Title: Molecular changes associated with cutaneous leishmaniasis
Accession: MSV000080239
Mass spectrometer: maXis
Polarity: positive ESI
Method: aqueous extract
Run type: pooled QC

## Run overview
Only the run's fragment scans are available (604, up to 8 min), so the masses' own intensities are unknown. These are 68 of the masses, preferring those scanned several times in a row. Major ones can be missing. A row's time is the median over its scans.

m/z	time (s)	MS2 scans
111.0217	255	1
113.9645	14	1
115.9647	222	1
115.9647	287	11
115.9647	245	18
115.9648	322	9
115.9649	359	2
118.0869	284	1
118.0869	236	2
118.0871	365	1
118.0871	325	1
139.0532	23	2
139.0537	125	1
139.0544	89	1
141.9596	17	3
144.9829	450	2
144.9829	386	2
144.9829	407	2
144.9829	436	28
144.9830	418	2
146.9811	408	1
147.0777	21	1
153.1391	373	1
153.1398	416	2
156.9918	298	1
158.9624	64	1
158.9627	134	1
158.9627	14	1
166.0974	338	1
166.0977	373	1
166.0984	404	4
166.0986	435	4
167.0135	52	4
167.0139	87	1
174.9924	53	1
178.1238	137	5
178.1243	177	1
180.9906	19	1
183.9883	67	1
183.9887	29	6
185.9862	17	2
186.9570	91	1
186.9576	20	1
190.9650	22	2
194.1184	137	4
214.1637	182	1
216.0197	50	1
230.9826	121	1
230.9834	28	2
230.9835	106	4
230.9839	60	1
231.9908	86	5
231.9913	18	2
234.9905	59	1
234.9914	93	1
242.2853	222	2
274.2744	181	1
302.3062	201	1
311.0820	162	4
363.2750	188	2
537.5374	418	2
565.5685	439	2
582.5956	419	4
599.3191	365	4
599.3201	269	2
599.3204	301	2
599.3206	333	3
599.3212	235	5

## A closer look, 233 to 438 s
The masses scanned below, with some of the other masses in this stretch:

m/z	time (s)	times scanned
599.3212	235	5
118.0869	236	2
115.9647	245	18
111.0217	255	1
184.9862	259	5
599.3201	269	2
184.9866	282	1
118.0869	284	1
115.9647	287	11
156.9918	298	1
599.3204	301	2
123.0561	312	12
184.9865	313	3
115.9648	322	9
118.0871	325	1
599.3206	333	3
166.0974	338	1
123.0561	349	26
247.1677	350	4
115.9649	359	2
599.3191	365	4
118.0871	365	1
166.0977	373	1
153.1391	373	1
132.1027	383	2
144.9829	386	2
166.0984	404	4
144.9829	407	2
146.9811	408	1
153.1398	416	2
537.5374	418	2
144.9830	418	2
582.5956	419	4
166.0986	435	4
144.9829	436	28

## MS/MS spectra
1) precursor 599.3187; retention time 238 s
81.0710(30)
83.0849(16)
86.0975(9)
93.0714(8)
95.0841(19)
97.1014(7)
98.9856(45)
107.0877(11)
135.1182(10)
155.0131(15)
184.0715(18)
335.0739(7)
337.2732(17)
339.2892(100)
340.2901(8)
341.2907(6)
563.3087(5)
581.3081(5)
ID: Fragments: 339.2892 C21H39O3+, 98.9856 H4O4P+. Ion C27H52O12P+, likely [M+H]+ of C27H51O12P; structure open. Class: Glycerophospholipids.

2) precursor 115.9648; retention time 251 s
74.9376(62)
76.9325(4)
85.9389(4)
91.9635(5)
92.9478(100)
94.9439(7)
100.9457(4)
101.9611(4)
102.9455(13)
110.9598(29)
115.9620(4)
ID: Reads as inorganic or metal-containing ion.

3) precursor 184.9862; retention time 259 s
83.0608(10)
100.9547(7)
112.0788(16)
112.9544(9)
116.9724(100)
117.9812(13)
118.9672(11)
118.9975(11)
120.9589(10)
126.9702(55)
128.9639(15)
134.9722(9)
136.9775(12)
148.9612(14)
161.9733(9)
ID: Reads as inorganic or metal-containing ion.

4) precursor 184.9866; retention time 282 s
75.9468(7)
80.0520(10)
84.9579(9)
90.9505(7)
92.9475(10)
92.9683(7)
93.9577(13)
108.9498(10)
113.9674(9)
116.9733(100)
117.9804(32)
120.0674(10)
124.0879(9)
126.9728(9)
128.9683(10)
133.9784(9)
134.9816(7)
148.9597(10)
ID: Reads as inorganic or metal-containing ion. This scan alone may not settle the call.

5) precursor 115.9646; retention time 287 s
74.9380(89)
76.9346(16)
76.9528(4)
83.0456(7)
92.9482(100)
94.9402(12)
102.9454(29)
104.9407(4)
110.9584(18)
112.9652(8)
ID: Reads as inorganic or metal-containing ion.

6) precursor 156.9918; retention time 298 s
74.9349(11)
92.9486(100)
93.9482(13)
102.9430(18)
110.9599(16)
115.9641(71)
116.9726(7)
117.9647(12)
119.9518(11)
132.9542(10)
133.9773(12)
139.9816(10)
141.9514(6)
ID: Reads as inorganic or metal-containing ion.

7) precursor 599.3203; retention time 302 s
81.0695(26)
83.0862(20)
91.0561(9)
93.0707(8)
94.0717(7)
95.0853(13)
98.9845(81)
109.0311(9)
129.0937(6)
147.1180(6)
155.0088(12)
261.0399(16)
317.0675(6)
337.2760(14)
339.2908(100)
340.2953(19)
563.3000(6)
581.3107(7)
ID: Ion C27H52O12P+, likely [M+H]+ of C27H51O12P; structure open. Class: Glycerophospholipids.

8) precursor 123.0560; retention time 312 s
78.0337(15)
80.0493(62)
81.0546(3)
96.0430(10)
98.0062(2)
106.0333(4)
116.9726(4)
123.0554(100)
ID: Likely Nicotinamide, NC(=O)c1cccnc1 (C6H6N2O, [M+H]+). Class: Pyridines and derivatives.
Ranked candidates for C6H6N2O [M+H]+:
Nicotinamide, NC(=O)c1cccnc1 90%
other 10%

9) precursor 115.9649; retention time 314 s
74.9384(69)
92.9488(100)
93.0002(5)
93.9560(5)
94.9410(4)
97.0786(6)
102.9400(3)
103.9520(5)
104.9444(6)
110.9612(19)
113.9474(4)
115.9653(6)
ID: Reads as inorganic or metal-containing ion.

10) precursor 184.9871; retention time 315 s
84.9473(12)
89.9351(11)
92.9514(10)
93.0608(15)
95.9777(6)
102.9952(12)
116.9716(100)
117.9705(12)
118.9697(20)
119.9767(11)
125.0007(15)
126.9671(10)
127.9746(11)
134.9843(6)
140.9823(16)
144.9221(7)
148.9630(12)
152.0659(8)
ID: Reads as inorganic or metal-containing ion. This scan alone may not settle the call.

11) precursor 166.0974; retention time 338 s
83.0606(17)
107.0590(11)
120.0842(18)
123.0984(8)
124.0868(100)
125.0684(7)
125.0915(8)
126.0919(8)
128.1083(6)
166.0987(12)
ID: Fragments: 124.0868 C6H10N3+, 107.0590 C6H7N2+, 83.0606 C4H7N2+. Ion C8H12N3O+, likely [M+H]+ of C8H11N3O; structure open.

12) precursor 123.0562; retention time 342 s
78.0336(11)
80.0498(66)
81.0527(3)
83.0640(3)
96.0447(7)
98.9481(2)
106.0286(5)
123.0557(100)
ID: Likely Nicotinamide, NC(=O)c1cccnc1 (C6H6N2O, [M+H]+). Class: Pyridines and derivatives. This scan alone may not settle the call.
Ranked candidates for C6H6N2O [M+H]+:
Nicotinamide, NC(=O)c1cccnc1 82%
other 18%

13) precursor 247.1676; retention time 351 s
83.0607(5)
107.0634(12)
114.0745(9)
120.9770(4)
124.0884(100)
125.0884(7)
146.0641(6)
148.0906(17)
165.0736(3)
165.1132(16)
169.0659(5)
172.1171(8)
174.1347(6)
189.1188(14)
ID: The ion is C12H19N6+. This scan alone may not settle the call.

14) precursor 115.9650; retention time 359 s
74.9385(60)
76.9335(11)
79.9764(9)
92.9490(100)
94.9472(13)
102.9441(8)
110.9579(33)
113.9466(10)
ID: Reads as inorganic or metal-containing ion.

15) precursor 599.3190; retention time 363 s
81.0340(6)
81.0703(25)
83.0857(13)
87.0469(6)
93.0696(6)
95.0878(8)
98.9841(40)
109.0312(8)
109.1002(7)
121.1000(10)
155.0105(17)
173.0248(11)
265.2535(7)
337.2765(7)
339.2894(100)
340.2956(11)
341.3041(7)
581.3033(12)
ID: Tentatively the lipid LPI 18:1 (C27H51O12P, [M+H]+).

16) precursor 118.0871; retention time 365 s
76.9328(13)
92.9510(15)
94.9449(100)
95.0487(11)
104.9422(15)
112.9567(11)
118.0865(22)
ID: Ion formula probably C5H12NO2+. Much of the strong signal is not assigned to this ion.

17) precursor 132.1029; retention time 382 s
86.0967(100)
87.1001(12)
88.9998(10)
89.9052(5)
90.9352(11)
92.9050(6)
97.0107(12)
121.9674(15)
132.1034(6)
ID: Ion C6H14NO2+, likely [M+H]+ of C6H13NO2; structure open. Class: Carboxylic acids and derivatives. This scan alone may not settle the call.
Ranked candidates for C6H13NO2 [M+H]+:
Leucine, CC(C)CC(N)C(=O)O 47%
Isoleucine, CCC(C)C(N)C(=O)O 6%
other 47%

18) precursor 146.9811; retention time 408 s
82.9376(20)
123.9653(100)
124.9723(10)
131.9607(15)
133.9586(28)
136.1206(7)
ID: Reads as inorganic or metal-containing ion.

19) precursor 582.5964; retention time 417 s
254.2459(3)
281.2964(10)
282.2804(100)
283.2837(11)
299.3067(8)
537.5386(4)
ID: Ion formula probably C36H76N3O2+.
Ranked candidates for C36H72N2O2 [M+NH4]+:
N-[2-(hexadecanoylamino)ethyl]octadecanamide, CCCCCCCCCCCCCCCCCC(=O)NCCNC(=O)CCCCCCCCCCCCCCC 43%
other 57%

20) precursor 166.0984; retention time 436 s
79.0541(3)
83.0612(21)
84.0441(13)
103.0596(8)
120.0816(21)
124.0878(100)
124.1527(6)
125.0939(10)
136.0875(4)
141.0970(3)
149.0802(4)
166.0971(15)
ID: Ion C8H12N3O+, likely [M+H]+ of C8H11N3O; structure open. This scan alone may not settle the call.

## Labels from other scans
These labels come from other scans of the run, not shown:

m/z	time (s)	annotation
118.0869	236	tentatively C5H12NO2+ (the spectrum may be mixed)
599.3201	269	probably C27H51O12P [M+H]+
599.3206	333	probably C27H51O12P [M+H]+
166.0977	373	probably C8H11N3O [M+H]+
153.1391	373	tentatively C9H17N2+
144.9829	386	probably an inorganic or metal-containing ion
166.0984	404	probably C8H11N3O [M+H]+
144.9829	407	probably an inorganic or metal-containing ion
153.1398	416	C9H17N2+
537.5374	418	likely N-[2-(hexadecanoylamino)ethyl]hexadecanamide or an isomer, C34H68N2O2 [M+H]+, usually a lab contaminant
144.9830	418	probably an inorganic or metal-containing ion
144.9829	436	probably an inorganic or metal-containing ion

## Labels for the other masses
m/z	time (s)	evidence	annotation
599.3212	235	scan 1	probably C27H51O12P [M+H]+
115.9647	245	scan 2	probably an inorganic or metal-containing ion
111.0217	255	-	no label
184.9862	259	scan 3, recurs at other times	probably an inorganic or metal-containing ion (perhaps background, or a peak's tail)
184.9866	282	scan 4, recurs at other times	probably an inorganic or metal-containing ion (perhaps background, or a peak's tail)
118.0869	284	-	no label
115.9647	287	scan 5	probably an inorganic or metal-containing ion
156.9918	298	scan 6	probably an inorganic or metal-containing ion
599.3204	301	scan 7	probably C27H51O12P [M+H]+
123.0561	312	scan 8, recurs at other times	likely Nicotinamide, C6H6N2O [M+H]+ (perhaps background, or a peak's tail)
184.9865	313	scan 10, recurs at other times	probably an inorganic or metal-containing ion (perhaps background, or a peak's tail)
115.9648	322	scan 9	probably an inorganic or metal-containing ion
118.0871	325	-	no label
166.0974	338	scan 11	probably C8H11N3O [M+H]+
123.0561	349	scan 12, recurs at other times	likely Nicotinamide, C6H6N2O [M+H]+ (perhaps background, or a peak's tail)
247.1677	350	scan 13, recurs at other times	probably C12H19N6+ (perhaps background, or a peak's tail)
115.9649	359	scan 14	probably an inorganic or metal-containing ion
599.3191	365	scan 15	tentatively LPI 18:1, C27H51O12P [M+H]+
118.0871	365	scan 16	tentatively C5H12NO2+ (the spectrum may be mixed)
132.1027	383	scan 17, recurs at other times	probably C6H13NO2 [M+H]+ (perhaps background, or a peak's tail)
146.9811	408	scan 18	probably an inorganic or metal-containing ion
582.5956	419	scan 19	tentatively C36H76N3O2+
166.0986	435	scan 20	probably C8H11N3O [M+H]+